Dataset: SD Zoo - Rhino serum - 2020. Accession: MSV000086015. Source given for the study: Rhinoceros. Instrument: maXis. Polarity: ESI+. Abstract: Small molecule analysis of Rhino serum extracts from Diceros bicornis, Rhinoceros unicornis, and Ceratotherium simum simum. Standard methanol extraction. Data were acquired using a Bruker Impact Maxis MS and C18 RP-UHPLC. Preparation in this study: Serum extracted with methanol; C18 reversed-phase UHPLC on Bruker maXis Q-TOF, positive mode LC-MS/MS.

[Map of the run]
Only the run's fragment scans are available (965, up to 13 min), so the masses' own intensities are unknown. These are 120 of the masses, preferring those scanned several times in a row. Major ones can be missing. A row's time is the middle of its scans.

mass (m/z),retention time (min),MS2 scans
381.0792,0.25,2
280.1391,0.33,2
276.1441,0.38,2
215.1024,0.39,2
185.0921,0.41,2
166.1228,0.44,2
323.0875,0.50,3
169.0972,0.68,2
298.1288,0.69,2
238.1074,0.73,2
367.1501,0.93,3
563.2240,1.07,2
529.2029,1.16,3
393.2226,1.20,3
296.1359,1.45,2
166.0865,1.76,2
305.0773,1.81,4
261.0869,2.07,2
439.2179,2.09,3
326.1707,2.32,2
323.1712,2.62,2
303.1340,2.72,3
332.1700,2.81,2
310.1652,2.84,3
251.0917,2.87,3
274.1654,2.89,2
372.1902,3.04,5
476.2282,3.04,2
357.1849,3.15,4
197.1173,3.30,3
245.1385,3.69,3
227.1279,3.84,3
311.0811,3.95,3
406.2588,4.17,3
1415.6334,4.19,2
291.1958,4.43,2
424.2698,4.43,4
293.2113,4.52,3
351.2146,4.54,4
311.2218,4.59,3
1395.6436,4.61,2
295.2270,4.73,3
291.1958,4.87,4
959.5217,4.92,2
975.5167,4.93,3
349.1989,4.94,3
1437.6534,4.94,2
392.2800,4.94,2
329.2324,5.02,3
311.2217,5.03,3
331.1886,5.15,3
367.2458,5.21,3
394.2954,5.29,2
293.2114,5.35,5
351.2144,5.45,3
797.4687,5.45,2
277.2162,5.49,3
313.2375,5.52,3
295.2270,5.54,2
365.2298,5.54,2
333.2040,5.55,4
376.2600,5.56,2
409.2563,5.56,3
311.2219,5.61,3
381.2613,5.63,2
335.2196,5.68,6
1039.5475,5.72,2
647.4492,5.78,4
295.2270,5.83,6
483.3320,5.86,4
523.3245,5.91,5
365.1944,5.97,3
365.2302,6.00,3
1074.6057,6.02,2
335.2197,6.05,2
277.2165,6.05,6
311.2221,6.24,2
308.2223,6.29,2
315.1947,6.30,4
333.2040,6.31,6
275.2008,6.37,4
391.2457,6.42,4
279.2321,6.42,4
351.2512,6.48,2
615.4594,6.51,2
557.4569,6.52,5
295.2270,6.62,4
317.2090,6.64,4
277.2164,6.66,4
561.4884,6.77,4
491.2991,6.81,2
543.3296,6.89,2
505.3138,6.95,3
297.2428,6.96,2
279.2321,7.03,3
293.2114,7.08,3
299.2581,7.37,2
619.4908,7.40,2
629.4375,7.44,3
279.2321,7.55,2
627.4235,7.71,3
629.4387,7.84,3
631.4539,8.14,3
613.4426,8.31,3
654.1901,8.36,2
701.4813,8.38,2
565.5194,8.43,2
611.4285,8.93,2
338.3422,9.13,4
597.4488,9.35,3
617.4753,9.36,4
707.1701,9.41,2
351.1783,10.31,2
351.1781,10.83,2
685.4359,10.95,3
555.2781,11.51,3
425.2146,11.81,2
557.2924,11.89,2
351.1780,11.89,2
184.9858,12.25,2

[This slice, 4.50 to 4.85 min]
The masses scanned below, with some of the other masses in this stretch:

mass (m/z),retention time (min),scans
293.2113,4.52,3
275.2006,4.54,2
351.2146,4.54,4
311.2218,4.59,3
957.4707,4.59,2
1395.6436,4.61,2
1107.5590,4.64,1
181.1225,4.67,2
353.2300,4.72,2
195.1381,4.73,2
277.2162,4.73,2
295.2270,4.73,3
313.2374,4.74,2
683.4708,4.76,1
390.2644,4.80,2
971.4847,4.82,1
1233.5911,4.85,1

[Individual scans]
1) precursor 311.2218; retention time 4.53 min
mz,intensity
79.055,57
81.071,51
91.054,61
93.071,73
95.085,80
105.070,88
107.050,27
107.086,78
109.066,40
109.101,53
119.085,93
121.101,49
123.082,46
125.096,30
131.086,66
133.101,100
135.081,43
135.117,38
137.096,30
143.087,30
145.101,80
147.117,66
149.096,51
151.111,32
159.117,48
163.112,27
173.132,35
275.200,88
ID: Composition C18H31O4+; not identified further. Confidence 1.00. Class: Fatty Acyls.
Peaks:
  163.112 = C11H15O+
  159.117 = C12H15+
  151.111 = C10H15O+
  149.096 = C10H13O+
  147.117 = C11H15+
  145.101 = C11H13+
  143.087 = C11H11+
  137.096 = C9H13O+
  135.117 = C10H15+
  135.081 = C9H11O+
  133.101 = C10H13+
  131.086 = C10H11+
  125.096 = C8H13O+
  123.082 = C8H11O+
  121.101 = C9H13+
  119.085 = C9H11+
  109.101 = C8H13+
  109.066 = C7H9O+
  107.086 = C8H11+
  107.050 = C7H7O+
  105.070 = C8H9+
  95.085 = C7H11+
  93.071 = C7H9+
  91.054 = C7H7+
  81.071 = C6H9+
  79.055 = C6H7+

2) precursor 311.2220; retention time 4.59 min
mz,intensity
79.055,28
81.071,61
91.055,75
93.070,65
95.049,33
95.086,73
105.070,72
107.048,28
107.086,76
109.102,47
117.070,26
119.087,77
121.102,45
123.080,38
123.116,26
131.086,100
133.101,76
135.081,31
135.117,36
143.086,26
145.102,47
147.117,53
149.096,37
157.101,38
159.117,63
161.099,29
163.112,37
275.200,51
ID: Likely formula C18H30O4 ([M+H]+, ion C18H31O4+). Confidence 0.73.
Peaks:
  163.112 = C11H15O+
  159.117 = C12H15+
  157.101 = C12H13+
  149.096 = C10H13O+
  147.117 = C11H15+
  145.102 = C11H13+
  143.086 = C11H11+
  135.117 = C10H15+
  135.081 = C9H11O+
  133.101 = C10H13+
  131.086 = C10H11+
  123.116 = C9H15+
  121.102 = C9H13+
  119.087 = C9H11+
  117.070 = C9H9+
  109.102 = C8H13+
  107.086 = C8H11+
  105.070 = C8H9+
  95.086 = C7H11+
  95.049 = C6H7O+
  93.070 = C7H9+
  91.055 = C7H7+
  81.071 = C6H9+
  79.055 = C6H7+

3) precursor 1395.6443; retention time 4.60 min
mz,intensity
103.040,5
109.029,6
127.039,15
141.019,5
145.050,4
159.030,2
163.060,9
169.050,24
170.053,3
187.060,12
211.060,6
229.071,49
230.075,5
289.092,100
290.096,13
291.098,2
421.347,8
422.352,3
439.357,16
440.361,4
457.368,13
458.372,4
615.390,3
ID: Low-mass fragments fit 169.050 C8H9O4+, 163.060 C6H11O5+, 127.039 C6H7O3+, 109.029 C6H5O2+. No formula scored well. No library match.

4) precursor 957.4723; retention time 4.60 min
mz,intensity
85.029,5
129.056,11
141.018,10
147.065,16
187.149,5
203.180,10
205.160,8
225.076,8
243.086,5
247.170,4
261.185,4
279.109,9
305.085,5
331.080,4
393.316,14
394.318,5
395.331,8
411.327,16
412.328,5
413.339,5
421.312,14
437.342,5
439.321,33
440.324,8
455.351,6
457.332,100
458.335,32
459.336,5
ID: [M+H]+ of C47H72O20; a weak lead is CC1OC(OC2C(OC(=O)C34CCC(C)(C)CC3C3=CCC5C6(C)CC(O)C(OC7OC(C(=O)O)C(O)C(O)C7O)C(C)(C(=O)O)C6CCC5(C)C3(C)CC4)OCC(O)C2O)C(O)C(O)C1O or something close to it. Confidence 0.52. Class: Prenol lipids.
Peaks:
  457.332 = C29H45O4+
  439.321 = C29H43O3+
  437.342 = C30H45O2+
  421.312 = C29H41O2+
  411.327 = C28H43O2+
  395.331 = C28H43O+
  393.316 = C28H41O+
  279.109 = C11H19O8+
  261.185 = C17H25O2+
  247.170 = C16H23O2+
  243.086 = C11H15O6+
  225.076 = C11H13O5+
  203.180 = C15H23+
  187.149 = C14H19+
  147.065 = C6H11O4+
  141.018 = C6H5O4+
  129.056 = C6H9O3+
  85.029 = C4H5O2+
Chance of each structure for C47H72O20 [M+H]+:
  0.41 CC1OC(OC2C(OC(=O)C34CCC(C)(C)CC3C3=CCC5C6(C)CC(O)C(OC7OC(C(=O)O)C(O)C(O)C7O)C(C)(C(=O)O)C6CCC5(C)C3(C)CC4)OCC(O)C2O)C(O)C(O)C1O
  0.03 Celosin H, CC1(C)CCC2(C(=O)OC3OC(CO)C(O)C(O)C3O)CCC3(C)C(=CCC4C5(C)CC(O)C(OC6OC(C(=O)O)C(O)C(OC7OCC(O)C(O)C7O)C6O)C(C)(C=O)C5CCC43C)C2C1
  0.03 CC1OC(OC(=O)C23CCC(C)(C)CC2C2=CCC4C5(C)CC(O)C(OC6OC(C(=O)O)C(O)C(O)C6O)C(C)(C(=O)O)C5CCC4(C)C2(C)CC3)C(OC2OCC(O)C(O)C2O)C(O)C1O (in silico)
  0.53 something else

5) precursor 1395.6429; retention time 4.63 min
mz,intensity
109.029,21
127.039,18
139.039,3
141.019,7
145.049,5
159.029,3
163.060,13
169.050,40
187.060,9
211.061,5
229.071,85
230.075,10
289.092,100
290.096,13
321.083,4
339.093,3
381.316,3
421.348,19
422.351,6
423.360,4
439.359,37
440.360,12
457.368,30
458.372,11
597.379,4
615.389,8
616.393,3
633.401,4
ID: Low-mass fragments fit 169.050 C8H9O4+, 141.019 C6H5O4+, 127.039 C6H7O3+, 109.029 C6H5O2+. No formula scored well. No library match.

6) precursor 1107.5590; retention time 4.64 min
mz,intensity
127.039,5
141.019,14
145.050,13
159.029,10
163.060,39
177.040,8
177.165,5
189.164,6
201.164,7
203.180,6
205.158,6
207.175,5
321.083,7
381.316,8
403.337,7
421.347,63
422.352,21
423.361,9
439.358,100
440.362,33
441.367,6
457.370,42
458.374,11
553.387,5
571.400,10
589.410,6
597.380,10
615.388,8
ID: Level 3: C53H86O24 | [M+H]+ | CC1(C)CC2C3=CCC4C5(C)CCC(OC6OC(C(=O)O)C(O)C(O)C6OC6OC(CO)C(O)C(O)C6O)C(C)(CO)C5CCC4(C)C3(C)CCC2(C)C(OC2OCC(O)C(OC3OC(CO)C(O)C(O)C3O)C2O)C1O or isomer. (Prenol lipids).
Peaks:
  457.370 = C30H49O3+
  439.358 = C30H47O2+
  421.347 = C30H45O+
  403.337 = C30H43+
  381.316 = C27H41O+
  321.083 = C12H17O10+
  203.180 = C15H23+
  201.164 = C15H21+
  189.164 = C14H21+
  177.165 = C13H21+
  163.060 = C6H11O5+
  159.029 = C6H7O5+
  145.050 = C6H9O4+
  141.019 = C6H5O4+
  127.039 = C6H7O3+

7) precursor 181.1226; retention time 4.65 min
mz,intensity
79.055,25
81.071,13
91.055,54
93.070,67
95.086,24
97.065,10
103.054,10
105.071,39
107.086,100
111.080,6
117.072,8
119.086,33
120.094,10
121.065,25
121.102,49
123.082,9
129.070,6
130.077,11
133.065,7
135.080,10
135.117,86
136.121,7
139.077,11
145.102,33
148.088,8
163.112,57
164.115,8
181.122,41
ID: Likely Dihydroactinidiolide, CC1(C)CCCC2(C)OC(=O)C=C12 (C11H16O2, [M+H]+). Confidence 0.80. Class: Benzofurans.
Peaks:
  181.122 = precursor
  163.112 = C11H15O+ (loss of H2O)
  145.102 = C11H13+ (loss of 2 H2O)
  135.117 = C10H15+ (loss of CH2O2)
  133.065 = C9H9O+
  129.070 = C10H9+
  123.082 = C8H11O+ (loss of C3H6O)
  121.102 = C9H13+ (loss of C2H4O2)
  121.065 = C8H9O+ (loss of C3H8O)
  119.086 = C9H11+ (loss of C2H6O2)
  107.086 = C8H11+ (loss of C3H6O2)
  105.071 = C8H9+ (loss of C3H8O2)
  103.054 = C8H7+
  97.065 = C6H9O+ (loss of C5H8O)
  95.086 = C7H11+ (loss of C4H6O2)
  93.070 = C7H9+ (loss of C4H8O2)
  91.055 = C7H7+ (loss of C4H10O2)
  81.071 = C6H9+
  79.055 = C6H7+
Chance of each structure for C11H16O2 [M+H]+:
  0.80 Dihydroactinidiolide, CC1(C)CCCC2(C)OC(=O)C=C12
  0.20 something else

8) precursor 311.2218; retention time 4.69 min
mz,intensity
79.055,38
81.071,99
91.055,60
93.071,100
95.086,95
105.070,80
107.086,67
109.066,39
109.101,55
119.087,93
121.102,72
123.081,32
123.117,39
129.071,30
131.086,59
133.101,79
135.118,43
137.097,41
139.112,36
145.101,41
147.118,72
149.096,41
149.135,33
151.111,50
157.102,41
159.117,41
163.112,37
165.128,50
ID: Composition C18H31O4+; not identified further. Confidence 1.00.
Peaks:
  165.128 = C11H17O+
  163.112 = C11H15O+
  159.117 = C12H15+
  157.102 = C12H13+
  151.111 = C10H15O+
  149.096 = C10H13O+
  147.118 = C11H15+
  145.101 = C11H13+
  139.112 = C9H15O+
  137.097 = C9H13O+
  135.118 = C10H15+
  133.101 = C10H13+
  131.086 = C10H11+
  129.071 = C10H9+
  123.117 = C9H15+
  123.081 = C8H11O+
  121.102 = C9H13+
  109.101 = C8H13+
  109.066 = C7H9O+
  107.086 = C8H11+
  105.070 = C8H9+
  95.086 = C7H11+
  93.071 = C7H9+
  91.055 = C7H7+
  81.071 = C6H9+
  79.055 = C6H7+
Chance of each structure for C18H30O4 [M+H]+:
  0.10 Sterebin A, CC(=O)C=CC1C(C)(O)C(O)C(O)C2C(C)(C)CCCC21C
  0.90 something else

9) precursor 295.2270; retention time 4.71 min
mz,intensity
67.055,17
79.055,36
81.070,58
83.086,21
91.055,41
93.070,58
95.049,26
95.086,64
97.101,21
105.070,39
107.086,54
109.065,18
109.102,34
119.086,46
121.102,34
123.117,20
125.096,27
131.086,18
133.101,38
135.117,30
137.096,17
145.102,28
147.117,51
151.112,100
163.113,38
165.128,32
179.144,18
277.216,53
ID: Likely formula C18H30O3 ([M+H]+, ion C18H31O3+). Confidence 0.95. Class: Fatty Acyls.
Peaks:
  277.216 = C18H29O2+ (loss of H2O)
  179.144 = C12H19O+
  165.128 = C11H17O+
  163.113 = C11H15O+
  151.112 = C10H15O+
  147.117 = C11H15+
  145.102 = C11H13+
  137.096 = C9H13O+
  135.117 = C10H15+
  133.101 = C10H13+
  131.086 = C10H11+
  125.096 = C8H13O+
  123.117 = C9H15+
  121.102 = C9H13+
  119.086 = C9H11+
  109.102 = C8H13+
  109.065 = C7H9O+
  107.086 = C8H11+
  105.070 = C8H9+
  97.101 = C7H13+
  95.086 = C7H11+
  95.049 = C6H7O+
  93.070 = C7H9+
  91.055 = C7H7+
  83.086 = C6H11+
  81.070 = C6H9+
  79.055 = C6H7+
  67.055 = C5H7+

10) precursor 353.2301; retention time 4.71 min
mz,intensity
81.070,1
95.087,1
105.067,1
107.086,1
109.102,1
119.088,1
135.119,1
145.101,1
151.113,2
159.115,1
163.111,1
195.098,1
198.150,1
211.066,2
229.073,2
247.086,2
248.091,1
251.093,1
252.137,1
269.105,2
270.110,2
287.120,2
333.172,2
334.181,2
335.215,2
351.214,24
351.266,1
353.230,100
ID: Composition C18H34NaO5+; not identified further. This scan alone may not settle the call.

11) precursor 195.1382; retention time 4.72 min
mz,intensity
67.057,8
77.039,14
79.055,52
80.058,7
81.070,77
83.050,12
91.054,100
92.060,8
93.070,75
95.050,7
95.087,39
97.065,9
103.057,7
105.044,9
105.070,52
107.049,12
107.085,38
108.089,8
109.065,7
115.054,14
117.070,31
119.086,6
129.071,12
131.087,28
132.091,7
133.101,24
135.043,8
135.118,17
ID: Composition C12H19O2+; not identified further. Confidence 1.00.
Peaks:
  135.118 = C10H15+ (loss of C2H4O2)
  133.101 = C10H13+ (loss of C2H6O2)
  131.087 = C10H11+
  129.071 = C10H9+
  119.086 = C9H11+ (loss of C3H8O2)
  117.070 = C9H9+
  115.054 = C9H7+
  109.065 = C7H9O+ (loss of C5H10O)
  107.085 = C8H11+ (loss of C4H8O2)
  107.049 = C7H7O+ (loss of C5H12O)
  105.070 = C8H9+ (loss of C4H10O2)
  97.065 = C6H9O+ (loss of C6H10O)
  95.087 = C7H11+
  95.050 = C6H7O+
  93.070 = C7H9+
  91.054 = C7H7+
  83.050 = C5H7O+
  81.070 = C6H9+
  79.055 = C6H7+
  77.039 = C6H5+

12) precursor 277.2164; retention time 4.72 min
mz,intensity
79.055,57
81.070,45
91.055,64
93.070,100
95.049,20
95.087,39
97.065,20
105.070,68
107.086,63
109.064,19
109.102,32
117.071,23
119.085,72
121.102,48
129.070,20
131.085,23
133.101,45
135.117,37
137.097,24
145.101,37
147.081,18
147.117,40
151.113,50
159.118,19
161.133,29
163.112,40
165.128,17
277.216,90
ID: Appears at about the same time as scan 9, and together they fit one molecule, C18H30O3, as [M+H]+ there and [M+H-H2O]+ here. The ion is then C18H29O2+.
Peaks:
  277.216 = precursor
  165.128 = C11H17O+
  163.112 = C11H15O+
  161.133 = C12H17+
  159.118 = C12H15+
  151.113 = C10H15O+
  147.117 = C11H15+
  147.081 = C10H11O+
  145.101 = C11H13+
  137.097 = C9H13O+
  135.117 = C10H15+
  133.101 = C10H13+
  131.085 = C10H11+
  129.070 = C10H9+
  121.102 = C9H13+
  119.085 = C9H11+
  117.071 = C9H9+
  109.102 = C8H13+
  109.064 = C7H9O+
  107.086 = C8H11+
  105.070 = C8H9+
  97.065 = C6H9O+
  95.049 = C6H7O+
  93.070 = C7H9+
  91.055 = C7H7+
  81.070 = C6H9+
  79.055 = C6H7+

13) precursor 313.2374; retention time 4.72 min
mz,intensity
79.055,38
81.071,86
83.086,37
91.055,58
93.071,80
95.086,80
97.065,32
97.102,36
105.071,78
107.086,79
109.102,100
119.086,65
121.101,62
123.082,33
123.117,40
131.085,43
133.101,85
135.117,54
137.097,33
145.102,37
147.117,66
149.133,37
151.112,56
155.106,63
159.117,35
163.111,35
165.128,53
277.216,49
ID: Composition C18H33O4+; not identified further. Confidence 1.00.
Peaks:
  165.128 = C11H17O+
  163.111 = C11H15O+
  159.117 = C12H15+
  155.106 = C9H15O2+
  151.112 = C10H15O+
  149.133 = C11H17+
  147.117 = C11H15+
  145.102 = C11H13+
  137.097 = C9H13O+
  135.117 = C10H15+
  133.101 = C10H13+
  131.085 = C10H11+
  123.117 = C9H15+
  123.082 = C8H11O+
  121.101 = C9H13+
  119.086 = C9H11+
  109.102 = C8H13+
  107.086 = C8H11+
  105.071 = C8H9+
  97.102 = C7H13+
  97.065 = C6H9O+
  95.086 = C7H11+
  93.071 = C7H9+
  91.055 = C7H7+
  83.086 = C6H11+
  81.071 = C6H9+
  79.055 = C6H7+

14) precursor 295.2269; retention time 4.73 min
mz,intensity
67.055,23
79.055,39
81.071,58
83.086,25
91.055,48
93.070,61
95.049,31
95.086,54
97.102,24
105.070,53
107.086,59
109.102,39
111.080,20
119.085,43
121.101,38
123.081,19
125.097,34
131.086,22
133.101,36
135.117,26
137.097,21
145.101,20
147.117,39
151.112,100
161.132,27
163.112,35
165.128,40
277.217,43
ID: Composition C18H31O3+; not identified further. Confidence 1.00.
Peaks:
  277.217 = C18H29O2+ (loss of H2O)
  165.128 = C11H17O+
  163.112 = C11H15O+
  151.112 = C10H15O+
  147.117 = C11H15+
  145.101 = C11H13+
  137.097 = C9H13O+
  135.117 = C10H15+
  133.101 = C10H13+
  131.086 = C10H11+
  125.097 = C8H13O+
  123.081 = C8H11O+
  121.101 = C9H13+
  119.085 = C9H11+
  111.080 = C7H11O+
  109.102 = C8H13+
  107.086 = C8H11+
  105.070 = C8H9+
  97.102 = C7H13+
  95.086 = C7H11+
  95.049 = C6H7O+
  93.070 = C7H9+
  91.055 = C7H7+
  83.086 = C6H11+
  81.071 = C6H9+
  79.055 = C6H7+
  67.055 = C5H7+

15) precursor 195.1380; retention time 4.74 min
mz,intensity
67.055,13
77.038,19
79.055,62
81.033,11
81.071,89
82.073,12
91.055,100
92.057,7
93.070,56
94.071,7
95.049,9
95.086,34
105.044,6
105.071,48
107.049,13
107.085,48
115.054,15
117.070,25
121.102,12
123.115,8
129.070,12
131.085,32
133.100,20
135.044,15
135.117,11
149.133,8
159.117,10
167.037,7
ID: Composition C12H19O2+; not identified further. Confidence 1.00.
Peaks:
  159.117 = C12H15+ (loss of 2 H2O)
  149.133 = C11H17+ (loss of CH2O2)
  135.117 = C10H15+ (loss of C2H4O2)
  131.085 = C10H11+
  129.070 = C10H9+
  121.102 = C9H13+ (loss of C3H6O2)
  117.070 = C9H9+
  115.054 = C9H7+
  107.085 = C8H11+ (loss of C4H8O2)
  107.049 = C7H7O+ (loss of C5H12O)
  105.071 = C8H9+ (loss of C4H10O2)
  95.086 = C7H11+
  95.049 = C6H7O+
  93.070 = C7H9+
  91.055 = C7H7+
  81.071 = C6H9+
  81.033 = C5H5O+
  79.055 = C6H7+
  77.038 = C6H5+
  67.055 = C5H7+

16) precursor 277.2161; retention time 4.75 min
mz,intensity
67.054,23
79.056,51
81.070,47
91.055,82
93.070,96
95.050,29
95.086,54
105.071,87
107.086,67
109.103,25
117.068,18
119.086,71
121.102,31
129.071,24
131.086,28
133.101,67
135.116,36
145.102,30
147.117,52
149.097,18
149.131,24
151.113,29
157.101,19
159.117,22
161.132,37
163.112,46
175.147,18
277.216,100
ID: Elutes with scan 9, and the two masses fit one molecule, C18H30O3, as [M+H]+ there and [M+H-H2O]+ here. That would make the ion C18H29O2+.
Peaks:
  277.216 = precursor
  163.112 = C11H15O+
  159.117 = C12H15+
  151.113 = C10H15O+
  149.097 = C10H13O+
  147.117 = C11H15+
  145.102 = C11H13+
  133.101 = C10H13+
  131.086 = C10H11+
  129.071 = C10H9+
  121.102 = C9H13+
  119.086 = C9H11+
  107.086 = C8H11+
  105.071 = C8H9+
  95.086 = C7H11+
  95.050 = C6H7O+
  93.070 = C7H9+
  91.055 = C7H7+
  81.070 = C6H9+
  67.054 = C5H7+

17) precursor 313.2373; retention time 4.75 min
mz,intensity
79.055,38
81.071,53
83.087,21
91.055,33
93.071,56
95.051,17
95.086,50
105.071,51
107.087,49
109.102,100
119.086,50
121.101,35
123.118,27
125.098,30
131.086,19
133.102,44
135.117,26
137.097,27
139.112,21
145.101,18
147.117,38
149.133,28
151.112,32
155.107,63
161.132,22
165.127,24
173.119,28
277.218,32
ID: A weak lead: FA 18:2;O2, C18H32O4, [M+H]+. Confidence 0.59.
Peaks:
  165.127 = C11H17O+
  161.132 = C12H17+
  155.107 = C9H15O2+
  151.112 = C10H15O+
  149.133 = C11H17+
  147.117 = C11H15+
  145.101 = C11H13+
  139.112 = C9H15O+
  137.097 = C9H13O+
  135.117 = C10H15+
  133.102 = C10H13+
  131.086 = C10H11+
  121.101 = C9H13+
  119.086 = C9H11+
  109.102 = C8H13+
  107.087 = C8H11+
  105.071 = C8H9+
  95.086 = C7H11+
  93.071 = C7H9+
  91.055 = C7H7+
  83.087 = C6H11+
  81.071 = C6H9+
  79.055 = C6H7+

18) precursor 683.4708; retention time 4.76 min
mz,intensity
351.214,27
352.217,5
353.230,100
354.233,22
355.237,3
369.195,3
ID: Best ion formula, uncertain: C36H68NaO10+. Confidence 0.52.
Peaks:
  353.230 = C18H34NaO5+
  351.214 = C18H32NaO5+

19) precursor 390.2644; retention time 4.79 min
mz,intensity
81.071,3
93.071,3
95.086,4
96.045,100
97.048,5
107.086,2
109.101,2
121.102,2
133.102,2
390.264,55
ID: Composition C23H36NO4+; not identified further. Confidence 0.99.
Peaks:
  390.264 = precursor
  96.045 = C5H6NO+
  95.086 = C7H11+

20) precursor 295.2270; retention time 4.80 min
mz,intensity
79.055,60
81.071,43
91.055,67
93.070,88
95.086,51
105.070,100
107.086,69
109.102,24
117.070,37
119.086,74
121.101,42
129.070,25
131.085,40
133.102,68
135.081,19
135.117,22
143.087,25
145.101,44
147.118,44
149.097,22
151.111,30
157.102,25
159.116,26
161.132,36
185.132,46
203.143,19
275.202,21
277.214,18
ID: Comes out with scan 17, and the two masses fit one molecule, C18H32O4, as [M+H]+ there and [M+H-H2O]+ here. So this ion is probably C18H31O3+.
Peaks:
  161.132 = C12H17+
  157.102 = C12H13+
  151.111 = C10H15O+
  149.097 = C10H13O+
  147.118 = C11H15+
  145.101 = C11H13+
  143.087 = C11H11+
  135.117 = C10H15+
  135.081 = C9H11O+
  133.102 = C10H13+
  131.085 = C10H11+
  129.070 = C10H9+
  121.101 = C9H13+
  119.086 = C9H11+
  117.070 = C9H9+
  109.102 = C8H13+
  107.086 = C8H11+
  105.070 = C8H9+
  95.086 = C7H11+
  93.070 = C7H9+
  91.055 = C7H7+
  81.071 = C6H9+
  79.055 = C6H7+

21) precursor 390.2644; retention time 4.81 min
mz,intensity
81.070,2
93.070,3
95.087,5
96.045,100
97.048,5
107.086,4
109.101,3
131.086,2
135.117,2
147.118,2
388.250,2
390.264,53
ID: Composition C23H36NO4+; not identified further. Confidence 0.99.
Peaks:
  390.264 = precursor
  96.045 = C5H6NO+
  95.087 = C7H11+

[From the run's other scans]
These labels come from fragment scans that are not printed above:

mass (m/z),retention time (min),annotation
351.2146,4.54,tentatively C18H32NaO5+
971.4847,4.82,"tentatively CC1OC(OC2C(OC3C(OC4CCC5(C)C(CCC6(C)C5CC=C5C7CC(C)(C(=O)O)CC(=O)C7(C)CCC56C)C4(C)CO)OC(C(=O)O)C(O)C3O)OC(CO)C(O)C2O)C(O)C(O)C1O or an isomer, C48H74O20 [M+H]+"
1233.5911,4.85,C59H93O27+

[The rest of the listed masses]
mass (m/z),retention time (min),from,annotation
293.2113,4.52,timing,probably [M+H-H2O]+ of the molecule that gives 311.2218 (C18H30O4)
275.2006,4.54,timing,probably [M+H-2H2O]+ of the molecule that gives 311.2218 (C18H30O4)
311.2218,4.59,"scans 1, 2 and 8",probably C18H30O4 [M+H]+
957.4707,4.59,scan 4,"tentatively CC1OC(OC2C(OC(=O)C34CCC(C)(C)CC3C3=CCC5C6(C)CC(O)C(OC7OC(C(=O)O)C(O)C(O)C7O)C(C)(C(=O)O)C6CCC5(C)C3(C)CC4)OCC(O)C2O)C(O)C(O)C1O or an isomer, C47H72O20 [M+H]+"
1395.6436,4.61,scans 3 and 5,unassigned
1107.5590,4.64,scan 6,"tentatively CC1(C)CC2C3=CCC4C5(C)CCC(OC6OC(C(=O)O)C(O)C(O)C6OC6OC(CO)C(O)C(O)C6O)C(C)(CO)C5CCC4(C)C3(C)CCC2(C)C(OC2OCC(O)C(OC3OC(CO)C(O)C(O)C3O)C2O)C1O or an isomer, C53H86O24 [M+H]+"
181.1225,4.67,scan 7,"likely Dihydroactinidiolide, C11H16O2 [M+H]+"
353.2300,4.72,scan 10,probably C18H34NaO5+
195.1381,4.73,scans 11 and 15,C12H19O2+
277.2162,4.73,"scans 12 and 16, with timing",probably [M+H-2H2O]+ of the molecule that gives 313.2374 (tentatively FA 18:2;O2)
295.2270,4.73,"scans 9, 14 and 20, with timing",probably [M+H-H2O]+ of the molecule that gives 313.2374 (tentatively FA 18:2;O2)
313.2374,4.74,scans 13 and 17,"tentatively FA 18:2;O2, C18H32O4 [M+H]+"
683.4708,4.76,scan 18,tentatively C36H68NaO10+
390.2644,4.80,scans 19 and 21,C23H36NO4+

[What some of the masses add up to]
- At 4.59 min, 3 masses probably come from one molecule, C18H30O4: 311.2218 [M+H]+, 293.2113 [M+H-H2O]+ and 275.2006 [M+H-2H2O]+.
- At 4.74 min, 3 masses probably come from one molecule, tentatively FA 18:2;O2 (C18H32O4): 313.2374 [M+H]+, 295.2270 [M+H-H2O]+ and 277.2162 [M+H-2H2O]+.